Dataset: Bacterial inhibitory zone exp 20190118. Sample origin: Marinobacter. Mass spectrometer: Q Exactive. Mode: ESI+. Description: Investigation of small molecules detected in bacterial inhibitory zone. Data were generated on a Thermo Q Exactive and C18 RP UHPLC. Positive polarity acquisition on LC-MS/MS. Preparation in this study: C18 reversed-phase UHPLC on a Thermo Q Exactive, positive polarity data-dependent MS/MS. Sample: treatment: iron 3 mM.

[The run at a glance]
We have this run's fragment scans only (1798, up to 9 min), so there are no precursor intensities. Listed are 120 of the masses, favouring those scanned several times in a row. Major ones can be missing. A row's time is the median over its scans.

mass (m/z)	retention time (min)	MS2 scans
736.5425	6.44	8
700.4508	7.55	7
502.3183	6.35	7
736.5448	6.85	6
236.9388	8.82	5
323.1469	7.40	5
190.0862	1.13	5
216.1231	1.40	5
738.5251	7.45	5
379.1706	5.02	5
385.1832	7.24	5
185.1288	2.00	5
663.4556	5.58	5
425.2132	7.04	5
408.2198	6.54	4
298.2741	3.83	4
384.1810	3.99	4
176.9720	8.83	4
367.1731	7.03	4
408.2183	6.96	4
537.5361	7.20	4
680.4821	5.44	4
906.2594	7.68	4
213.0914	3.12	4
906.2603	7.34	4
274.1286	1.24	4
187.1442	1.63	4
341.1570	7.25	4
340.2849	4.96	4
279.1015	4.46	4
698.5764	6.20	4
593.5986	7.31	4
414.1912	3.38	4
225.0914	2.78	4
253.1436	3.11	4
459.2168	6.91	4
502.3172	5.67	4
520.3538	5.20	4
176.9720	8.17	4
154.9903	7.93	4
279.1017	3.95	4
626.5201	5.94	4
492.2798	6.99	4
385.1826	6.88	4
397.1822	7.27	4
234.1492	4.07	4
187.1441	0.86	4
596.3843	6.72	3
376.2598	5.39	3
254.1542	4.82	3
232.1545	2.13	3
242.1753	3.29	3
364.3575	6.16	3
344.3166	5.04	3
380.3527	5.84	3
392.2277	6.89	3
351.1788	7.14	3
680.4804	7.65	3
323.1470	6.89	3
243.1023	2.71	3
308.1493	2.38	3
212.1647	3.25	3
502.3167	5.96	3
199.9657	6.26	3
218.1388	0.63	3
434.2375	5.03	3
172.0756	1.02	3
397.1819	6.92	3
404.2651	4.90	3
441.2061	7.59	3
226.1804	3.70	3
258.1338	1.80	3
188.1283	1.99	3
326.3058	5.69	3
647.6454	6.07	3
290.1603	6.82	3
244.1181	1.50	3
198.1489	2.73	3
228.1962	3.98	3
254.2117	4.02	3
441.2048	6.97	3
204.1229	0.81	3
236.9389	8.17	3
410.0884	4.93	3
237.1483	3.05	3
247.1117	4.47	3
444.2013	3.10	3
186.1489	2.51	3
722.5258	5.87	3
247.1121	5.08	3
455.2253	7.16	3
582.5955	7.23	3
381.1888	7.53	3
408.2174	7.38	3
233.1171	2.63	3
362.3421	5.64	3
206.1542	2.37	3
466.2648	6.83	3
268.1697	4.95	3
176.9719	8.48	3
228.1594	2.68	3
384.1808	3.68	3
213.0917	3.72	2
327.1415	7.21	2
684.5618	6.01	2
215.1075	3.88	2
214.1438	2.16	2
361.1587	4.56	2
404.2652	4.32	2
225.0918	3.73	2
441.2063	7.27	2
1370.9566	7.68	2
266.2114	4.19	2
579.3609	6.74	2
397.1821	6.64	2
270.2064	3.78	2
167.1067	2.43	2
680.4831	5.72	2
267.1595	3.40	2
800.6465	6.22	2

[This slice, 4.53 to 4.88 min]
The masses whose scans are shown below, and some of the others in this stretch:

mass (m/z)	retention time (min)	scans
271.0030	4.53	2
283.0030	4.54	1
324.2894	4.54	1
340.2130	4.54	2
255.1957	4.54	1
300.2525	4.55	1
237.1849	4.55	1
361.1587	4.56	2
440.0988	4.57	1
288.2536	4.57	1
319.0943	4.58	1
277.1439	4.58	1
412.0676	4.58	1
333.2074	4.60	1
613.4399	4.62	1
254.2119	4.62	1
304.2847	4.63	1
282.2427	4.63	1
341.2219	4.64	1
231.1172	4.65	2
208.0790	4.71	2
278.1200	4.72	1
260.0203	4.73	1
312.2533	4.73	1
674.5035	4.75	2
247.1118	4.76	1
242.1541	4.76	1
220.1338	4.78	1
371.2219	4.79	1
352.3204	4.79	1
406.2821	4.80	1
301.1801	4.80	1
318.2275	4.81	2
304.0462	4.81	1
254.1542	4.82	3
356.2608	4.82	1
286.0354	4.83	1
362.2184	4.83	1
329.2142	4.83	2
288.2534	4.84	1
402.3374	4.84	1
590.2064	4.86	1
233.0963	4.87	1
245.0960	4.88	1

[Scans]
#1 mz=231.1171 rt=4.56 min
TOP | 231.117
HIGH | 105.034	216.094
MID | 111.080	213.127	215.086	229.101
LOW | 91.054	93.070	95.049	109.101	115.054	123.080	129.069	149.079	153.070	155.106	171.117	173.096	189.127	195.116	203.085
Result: Composition C18H15+; not identified further. Estimated probability 0.91.
Peaks: 93.070 C7H9+; 115.054 C9H7+; 153.070 C12H9+ (loss of C6H6); 203.085 C16H11+ (loss of C2H4); 215.086 C17H11+ (loss of CH4); 216.094 C17H12+•; 231.117 precursor

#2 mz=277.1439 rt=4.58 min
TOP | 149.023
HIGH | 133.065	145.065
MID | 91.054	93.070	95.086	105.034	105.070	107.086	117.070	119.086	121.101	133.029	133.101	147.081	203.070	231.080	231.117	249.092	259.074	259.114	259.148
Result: Best ion formula, uncertain: C16H21O4+. Estimated probability 0.84.
Peaks: 91.054 C7H7+; 93.070 C7H9+; 95.086 C7H11+; 105.034 C7H5O+; 105.070 C8H9+; 107.086 C8H11+; 117.070 C9H9+; 119.086 C9H11+; 121.101 C9H13+; 133.029 C8H5O2+; 133.065 C9H9O+; 133.101 C10H13+; 145.065 C10H9O+; 147.081 C10H11O+; 149.023 C8H5O3+; 203.070 C12H11O3+ (loss of C4H10O)

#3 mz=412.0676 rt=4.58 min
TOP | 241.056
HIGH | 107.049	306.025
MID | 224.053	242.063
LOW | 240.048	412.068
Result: Best ion formula, uncertain: C21H18NO4S2+. Estimated probability 0.62.
Peaks: 107.049 C7H7O+; 224.053 C14H10NS+; 240.048 C14H10NOS+; 241.056 C14H11NOS+•; 242.063 C14H12NOS+; 306.025 C14H12NO3S2+; 412.068 precursor

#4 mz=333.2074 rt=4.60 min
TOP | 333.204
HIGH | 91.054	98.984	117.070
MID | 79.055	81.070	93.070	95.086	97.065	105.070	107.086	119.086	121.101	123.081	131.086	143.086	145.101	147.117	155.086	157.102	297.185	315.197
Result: C20H29O4+; most likely C20H28O4 as [M+H]+. No structure assigned. Estimated probability 0.77.
Peaks: 79.055 C6H7+; 81.070 C6H9+; 91.054 C7H7+; 93.070 C7H9+; 95.086 C7H11+; 97.065 C6H9O+; 105.070 C8H9+; 107.086 C8H11+; 117.070 C9H9+; 119.086 C9H11+; 121.101 C9H13+; 131.086 C10H11+; 143.086 C11H11+; 145.101 C11H13+; 147.117 C11H15+; 155.086 C12H11+; 157.102 C12H13+; 297.185 C20H25O2+ (loss of 2 H2O); 315.197 C20H27O3+ (loss of H2O); 333.204 precursor

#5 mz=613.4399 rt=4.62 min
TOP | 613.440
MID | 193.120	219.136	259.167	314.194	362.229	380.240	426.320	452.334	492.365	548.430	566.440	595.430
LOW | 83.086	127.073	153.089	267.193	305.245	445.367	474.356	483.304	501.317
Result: Mass differences fit H2O to 595.430. Low-mass fragments fit 83.086 C6H11+.

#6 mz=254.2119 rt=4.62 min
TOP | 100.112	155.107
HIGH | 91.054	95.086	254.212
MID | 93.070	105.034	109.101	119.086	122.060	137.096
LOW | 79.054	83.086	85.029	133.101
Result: Composition C15H28NO2+; not identified further. Estimated probability 0.99.
Peaks: 79.054 C6H7+; 83.086 C6H11+; 91.054 C7H7+; 93.070 C7H9+; 95.086 C7H11+; 100.112 C6H14N+; 105.034 C7H5O+; 109.101 C8H13+; 119.086 C9H11+; 122.060 C7H8NO+; 137.096 C9H13O+; 155.107 C9H15O2+ (loss of C6H13N); 254.212 precursor

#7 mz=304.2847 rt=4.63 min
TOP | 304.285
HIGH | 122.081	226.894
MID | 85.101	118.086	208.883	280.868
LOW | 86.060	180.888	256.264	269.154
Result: Composition C17H38NO3+; not identified further. This scan alone may not settle the call.

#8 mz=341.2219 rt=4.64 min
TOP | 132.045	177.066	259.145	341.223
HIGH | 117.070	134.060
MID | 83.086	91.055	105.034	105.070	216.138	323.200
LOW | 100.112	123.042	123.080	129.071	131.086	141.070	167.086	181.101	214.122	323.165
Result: C21H29N2O2+; most likely C21H28N2O2 as [M+H]+. No structure assigned. Estimated probability 0.74.
Peaks: 83.086 C6H11+; 91.055 C7H7+; 100.112 C6H14N+; 105.034 C7H5O+; 105.070 C8H9+; 117.070 C9H9+; 129.071 C10H9+; 131.086 C10H11+; 132.045 C8H6NO+; 134.060 C8H8NO+; 167.086 C13H11+; 177.066 C9H9N2O2+; 214.122 C14H16NO+; 216.138 C14H18NO+; 259.145 C15H19N2O2+ (loss of C6H10); 341.223 precursor

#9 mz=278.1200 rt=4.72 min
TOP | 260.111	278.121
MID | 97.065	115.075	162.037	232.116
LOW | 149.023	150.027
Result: C15H20NO2S+; most likely C15H19NO2S as [M+H]+. No structure assigned. Estimated probability 0.96. Class: Benzothiazoles.
Structure candidates for C15H19NO2S [M+H]+, most likely first: 0.18 O=C(O)CCCCCCCc1nc2ccccc2s1 (in silico); 0.82 other
Peaks: 97.065 C6H9O+; 115.075 C6H11O2+; 162.037 C9H8NS+; 232.116 C14H18NS+ (loss of CH2O2); 260.111 C15H18NOS+ (loss of H2O); 278.121 precursor

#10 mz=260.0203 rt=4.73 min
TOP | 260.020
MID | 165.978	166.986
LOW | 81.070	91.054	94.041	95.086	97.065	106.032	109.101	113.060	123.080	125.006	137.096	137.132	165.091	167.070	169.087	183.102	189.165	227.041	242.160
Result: C13H10NOS2+; most likely C13H9NOS2 as [M+H]+. No structure assigned. Estimated probability 0.91. Class: Benzothiazoles.
Structure candidates for C13H9NOS2 [M+H]+, most likely first: 0.30 4-(1,3-benzothiazol-2-ylsulfanyl)phenol, Oc1ccc(Sc2nc3ccccc3s2)cc1; 0.05 2-(1,3-benzothiazol-2-ylsulfanyl)phenol, Oc1ccccc1Sc1nc2ccccc2s1; 0.65 other
Peaks: 91.054 C7H7+; 125.006 C6H5OS+; 165.978 C7H4NS2+ (loss of C6H6O); 166.986 C7H5NS2+•; 260.020 precursor

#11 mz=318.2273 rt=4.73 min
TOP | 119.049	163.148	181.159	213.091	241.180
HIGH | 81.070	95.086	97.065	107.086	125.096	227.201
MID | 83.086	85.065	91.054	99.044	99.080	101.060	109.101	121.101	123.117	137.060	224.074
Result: Best ion formula, uncertain: C16H32NO5+. Estimated probability 0.56.
Peaks: 81.070 C6H9+; 83.086 C6H11+; 85.065 C5H9O+; 91.054 C7H7+; 95.086 C7H11+; 97.065 C6H9O+; 99.044 C5H7O2+; 99.080 C6H11O+; 101.060 C5H9O2+; 107.086 C8H11+; 109.101 C8H13+; 119.049 C8H7O+; 121.101 C9H13+; 123.117 C9H15+; 125.096 C8H13O+; 137.060 C8H9O2+; 163.148 C12H19+; 181.159 C12H21O+; 227.201 C14H27O2+ (loss of C2H5NO3); 241.180 C14H25O3+ (loss of C2H7NO2)

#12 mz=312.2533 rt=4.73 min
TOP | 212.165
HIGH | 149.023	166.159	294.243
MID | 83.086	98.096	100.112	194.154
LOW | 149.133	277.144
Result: C18H34NO3+; most likely C18H33NO3 as [M+H]+. No structure assigned. Estimated probability 0.74.
Structure candidates for C18H33NO3 [M+H]+, most likely first: 0.11 O=C(O)CCCCCCCCCCC(=O)NC1CCCCC1 (in silico); 0.89 other
Peaks: 83.086 C6H11+; 98.096 C6H12N+; 100.112 C6H14N+; 149.133 C11H17+; 166.159 C11H20N+; 194.154 C12H20NO+; 212.165 C12H22NO2+; 294.243 C18H32NO2+ (loss of H2O)

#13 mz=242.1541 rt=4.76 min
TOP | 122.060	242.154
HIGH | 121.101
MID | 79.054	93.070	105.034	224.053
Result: Composition C16H20NO+; not identified further. Estimated probability 1.00. Class: Benzene and substituted derivatives.
Peaks: 79.054 C6H7+; 93.070 C7H9+; 105.034 C7H5O+; 121.101 C9H13+; 122.060 C7H8NO+; 242.154 precursor

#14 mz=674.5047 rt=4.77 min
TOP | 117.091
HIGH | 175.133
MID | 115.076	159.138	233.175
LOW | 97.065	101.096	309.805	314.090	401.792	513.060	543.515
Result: Likely PPG (11), CC(O)COC(C)COC(C)COC(C)COC(C)COC(C)COC(C)COC(C)COC(C)COC(C)COC(C)CO (C33H68O12, [M+NH4]+). Estimated probability 0.70. Class: Organooxygen compounds.
Structure candidates for C33H68O12 [M+NH4]+, most likely first: 0.70 PPG (11), CC(O)COC(C)COC(C)COC(C)COC(C)COC(C)COC(C)COC(C)COC(C)COC(C)COC(C)CO; 0.30 other
Peaks: 97.065 C6H9O+; 101.096 C6H13O+; 115.076 C6H11O2+; 117.091 C6H13O2+; 159.138 C9H19O2+; 175.133 C9H19O3+; 233.175 C12H25O4+

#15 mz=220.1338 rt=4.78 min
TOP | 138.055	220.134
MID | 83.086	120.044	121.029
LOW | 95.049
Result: C13H18NO2+; most likely C13H17NO2 as [M+H]+. No structure assigned. Estimated probability 0.99. Class: Benzene and substituted derivatives.
Structure candidates for C13H17NO2 [M+H]+, most likely first: 0.09 N-cyclohexyl-4-hydroxybenzamide, O=C(NC1CCCCC1)c1ccc(O)cc1; 0.08 N-cyclohexyl-2-hydroxybenzamide, O=C(NC1CCCCC1)c1ccccc1O; 0.83 other
Peaks: 83.086 C6H11+; 95.049 C6H7O+; 120.044 C7H6NO+; 121.029 C7H5O2+ (loss of C6H13N); 138.055 C7H8NO2+ (loss of C6H10); 220.134 precursor

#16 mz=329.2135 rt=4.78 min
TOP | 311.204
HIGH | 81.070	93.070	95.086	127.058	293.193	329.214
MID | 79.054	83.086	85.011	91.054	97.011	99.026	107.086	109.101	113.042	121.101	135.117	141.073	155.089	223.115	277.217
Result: Best ion formula, uncertain: C18H33O3S+. Estimated probability 0.76.
Peaks: 79.054 C6H7+; 81.070 C6H9+; 83.086 C6H11+; 85.011 C4H5S+; 91.054 C7H7+; 93.070 C7H9+; 95.086 C7H11+; 97.011 C5H5S+; 99.026 C5H7S+; 107.086 C8H11+; 109.101 C8H13+; 113.042 C6H9S+; 121.101 C9H13+; 127.058 C7H11S+; 135.117 C10H15+; 141.073 C8H13S+; 155.089 C9H15S+; 277.217 C18H29O2+; 293.193 C18H29OS+ (loss of 2 H2O); 311.204 C18H31O2S+ (loss of H2O); 329.214 precursor

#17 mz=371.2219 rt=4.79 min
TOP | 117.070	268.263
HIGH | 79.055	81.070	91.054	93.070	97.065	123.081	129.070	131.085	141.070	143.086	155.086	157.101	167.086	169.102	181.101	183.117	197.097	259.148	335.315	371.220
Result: Best ion formula, uncertain: C23H31O4+. Estimated probability 0.82.
Peaks: 79.055 C6H7+; 81.070 C6H9+; 91.054 C7H7+; 93.070 C7H9+; 97.065 C6H9O+; 117.070 C9H9+; 129.070 C10H9+; 131.085 C10H11+; 141.070 C11H9+; 143.086 C11H11+; 155.086 C12H11+; 157.101 C12H13+; 167.086 C13H11+; 169.102 C13H13+; 181.101 C14H13+; 183.117 C14H15+; 197.097 C14H13O+; 259.148 C20H19+; 371.220 precursor

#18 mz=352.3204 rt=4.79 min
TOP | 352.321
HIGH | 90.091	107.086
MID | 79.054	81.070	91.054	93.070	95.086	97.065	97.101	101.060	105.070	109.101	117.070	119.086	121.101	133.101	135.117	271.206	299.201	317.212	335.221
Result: Best ion formula, uncertain: C22H42NO2+. Estimated probability 0.82.
Peaks: 79.054 C6H7+; 81.070 C6H9+; 90.091 C4H12NO+; 91.054 C7H7+; 93.070 C7H9+; 95.086 C7H11+; 97.065 C6H9O+; 97.101 C7H13+; 101.060 C5H9O2+; 105.070 C8H9+; 107.086 C8H11+; 109.101 C8H13+; 117.070 C9H9+; 119.086 C9H11+; 121.101 C9H13+; 133.101 C10H13+; 135.117 C10H15+; 352.321 precursor

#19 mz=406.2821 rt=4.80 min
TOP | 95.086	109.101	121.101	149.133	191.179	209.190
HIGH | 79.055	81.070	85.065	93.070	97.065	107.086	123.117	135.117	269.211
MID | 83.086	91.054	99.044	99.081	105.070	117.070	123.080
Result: Low-mass fragments fit 149.133 C11H17+, 135.117 C10H15+, 123.117 C9H15+, 121.101 C9H13+, 117.070 C9H9+, 109.101 C8H13+, 107.086 C8H11+, 105.070 C8H9+, 99.081 C6H11O+, 97.065 C6H9O+, 95.086 C7H11+, 93.070 C7H9+, 91.054 C7H7+, 85.065 C5H9O+, 83.086 C6H11+, 81.070 C6H9+, 79.055 C6H7+. Formula candidates: C20H40NO7+, score 0.33. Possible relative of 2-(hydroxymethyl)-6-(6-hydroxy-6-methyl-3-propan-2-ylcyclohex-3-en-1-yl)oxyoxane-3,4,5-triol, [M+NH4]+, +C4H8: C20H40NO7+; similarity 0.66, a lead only.

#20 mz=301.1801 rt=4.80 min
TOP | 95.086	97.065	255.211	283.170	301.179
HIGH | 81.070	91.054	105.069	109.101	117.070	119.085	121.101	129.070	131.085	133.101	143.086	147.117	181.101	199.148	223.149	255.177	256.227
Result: Composition C19H25O3+; not identified further. Estimated probability 0.99.
Peaks: 81.070 C6H9+; 91.054 C7H7+; 95.086 C7H11+; 97.065 C6H9O+; 105.069 C8H9+; 109.101 C8H13+; 117.070 C9H9+; 119.085 C9H11+; 121.101 C9H13+; 129.070 C10H9+; 131.085 C10H11+; 133.101 C10H13+; 143.086 C11H11+; 147.117 C11H15+; 181.101 C14H13+; 199.148 C15H19+; 223.149 C17H19+ (loss of C2H6O3); 283.170 C19H23O2+ (loss of H2O); 301.179 precursor

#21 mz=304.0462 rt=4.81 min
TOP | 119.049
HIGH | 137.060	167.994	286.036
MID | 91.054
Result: C15H14NO2S2+; most likely C15H13NO2S2 as [M+H]+. No structure assigned. Estimated probability 0.97. Class: Benzothiazoles.
Peaks: 91.054 C7H7+; 119.049 C8H7O+; 137.060 C8H9O2+; 167.994 C7H6NS2+; 286.036 C15H12NOS2+ (loss of H2O)

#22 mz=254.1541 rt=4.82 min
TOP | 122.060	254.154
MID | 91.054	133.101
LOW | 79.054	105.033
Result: Composition C17H20NO+; not identified further. Estimated probability 1.00. Class: Benzene and substituted derivatives.
Peaks: 79.054 C6H7+; 91.054 C7H7+; 105.033 C7H5O+; 122.060 C7H8NO+; 133.101 C10H13+; 254.154 precursor

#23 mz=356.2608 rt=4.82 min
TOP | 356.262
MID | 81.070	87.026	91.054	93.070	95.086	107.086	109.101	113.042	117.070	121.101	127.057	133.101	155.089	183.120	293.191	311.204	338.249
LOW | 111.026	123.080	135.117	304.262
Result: Mass differences fit C2H7N to 311.204. Low-mass fragments fit 135.117 C10H15+, 133.101 C10H13+, 121.101 C9H13+, 117.070 C9H9+, 109.101 C8H13+, 107.086 C8H11+, 95.086 C7H11+, 93.070 C7H9+, 91.054 C7H7+, 81.070 C6H9+. Often a marker: 91.054 (benzyl or tropylium); isomers are possible.

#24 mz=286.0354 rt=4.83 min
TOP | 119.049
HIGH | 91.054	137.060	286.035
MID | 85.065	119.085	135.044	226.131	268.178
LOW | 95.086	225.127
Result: Comes out with scan 21, and the two masses fit one molecule, C15H13NO2S2, as [M+H]+ there and [M+H-H2O]+ here. So this ion is probably C15H12NOS2+.
Peaks: 91.054 C7H7+; 119.049 C8H7O+; 286.035 precursor

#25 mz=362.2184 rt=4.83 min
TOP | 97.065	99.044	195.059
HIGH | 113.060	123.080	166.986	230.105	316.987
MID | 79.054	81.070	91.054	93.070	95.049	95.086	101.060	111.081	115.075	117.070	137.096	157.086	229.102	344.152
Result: C17H32NO7+; most likely C17H28O7 as [M+NH4]+. No structure assigned. This scan alone may not settle the call. Estimated probability 0.74.
Peaks: 79.054 C6H7+; 81.070 C6H9+; 91.054 C7H7+; 93.070 C7H9+; 95.049 C6H7O+; 95.086 C7H11+; 97.065 C6H9O+; 99.044 C5H7O2+; 101.060 C5H9O2+; 111.081 C7H11O+; 113.060 C6H9O2+; 115.075 C6H11O2+; 117.070 C9H9+; 137.096 C9H13O+; 157.086 C8H13O3+

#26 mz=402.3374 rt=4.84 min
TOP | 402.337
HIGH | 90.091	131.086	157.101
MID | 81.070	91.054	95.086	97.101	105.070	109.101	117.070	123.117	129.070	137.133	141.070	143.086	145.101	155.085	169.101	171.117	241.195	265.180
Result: C26H44NO2+; most likely C26H43NO2 as [M+H]+. No structure assigned. Estimated probability 0.72.
Peaks: 81.070 C6H9+; 90.091 C4H12NO+; 91.054 C7H7+; 95.086 C7H11+; 97.101 C7H13+; 105.070 C8H9+; 109.101 C8H13+; 117.070 C9H9+; 123.117 C9H15+; 129.070 C10H9+; 131.086 C10H11+; 137.133 C10H17+; 141.070 C11H9+; 143.086 C11H11+; 145.101 C11H13+; 155.085 C12H11+; 157.101 C12H13+; 169.101 C13H13+; 171.117 C13H15+; 241.195 C18H25+; 402.337 precursor

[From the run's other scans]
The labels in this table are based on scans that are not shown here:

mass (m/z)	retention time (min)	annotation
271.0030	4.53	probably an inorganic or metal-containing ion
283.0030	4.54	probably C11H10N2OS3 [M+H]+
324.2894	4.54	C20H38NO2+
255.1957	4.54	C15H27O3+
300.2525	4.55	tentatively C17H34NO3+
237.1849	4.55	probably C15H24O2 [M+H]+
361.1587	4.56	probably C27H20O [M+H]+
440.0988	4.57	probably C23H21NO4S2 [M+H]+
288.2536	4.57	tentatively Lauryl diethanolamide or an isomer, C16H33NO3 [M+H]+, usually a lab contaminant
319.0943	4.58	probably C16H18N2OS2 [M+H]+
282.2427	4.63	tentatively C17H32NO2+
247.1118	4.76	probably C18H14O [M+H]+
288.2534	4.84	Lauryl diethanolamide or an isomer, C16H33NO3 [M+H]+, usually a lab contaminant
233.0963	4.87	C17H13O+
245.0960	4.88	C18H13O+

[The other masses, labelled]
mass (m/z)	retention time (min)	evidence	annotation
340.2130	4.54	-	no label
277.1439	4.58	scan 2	tentatively C16H21O4+
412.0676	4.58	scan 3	tentatively C21H18NO4S2+
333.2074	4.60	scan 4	probably C20H28O4 [M+H]+
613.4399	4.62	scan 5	no label
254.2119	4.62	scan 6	C15H28NO2+
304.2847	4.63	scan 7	probably C17H38NO3+
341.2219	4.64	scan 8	probably C21H28N2O2 [M+H]+
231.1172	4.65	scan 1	C18H15+
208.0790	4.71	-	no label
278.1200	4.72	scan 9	probably C15H19NO2S [M+H]+
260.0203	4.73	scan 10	probably C13H9NOS2 [M+H]+
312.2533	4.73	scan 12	probably C18H33NO3 [M+H]+
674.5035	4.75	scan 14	likely PPG (11), C33H68O12 [M+NH4]+, usually a lab contaminant
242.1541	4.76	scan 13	C16H20NO+
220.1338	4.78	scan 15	probably C13H17NO2 [M+H]+
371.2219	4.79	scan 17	tentatively C23H31O4+
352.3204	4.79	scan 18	tentatively C22H42NO2+
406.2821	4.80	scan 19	no label
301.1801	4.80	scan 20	C19H25O3+
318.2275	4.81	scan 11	tentatively C16H32NO5+
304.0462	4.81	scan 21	probably C15H13NO2S2 [M+H]+
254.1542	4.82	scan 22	C17H20NO+
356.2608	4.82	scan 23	no label
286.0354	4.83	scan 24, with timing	probably [M+H-H2O]+ of the molecule that gives 304.0462 (C15H13NO2S2)
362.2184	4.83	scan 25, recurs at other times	probably C17H28O7 [M+NH4]+ (perhaps background, or a peak's tail)
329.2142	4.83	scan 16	tentatively C18H33O3S+
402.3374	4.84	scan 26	probably C26H43NO2 [M+H]+
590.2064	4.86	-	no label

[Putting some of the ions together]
- At 4.81 min, 2 masses probably come from one molecule, C15H13NO2S2: 304.0462 [M+H]+ and 286.0354 [M+H-H2O]+.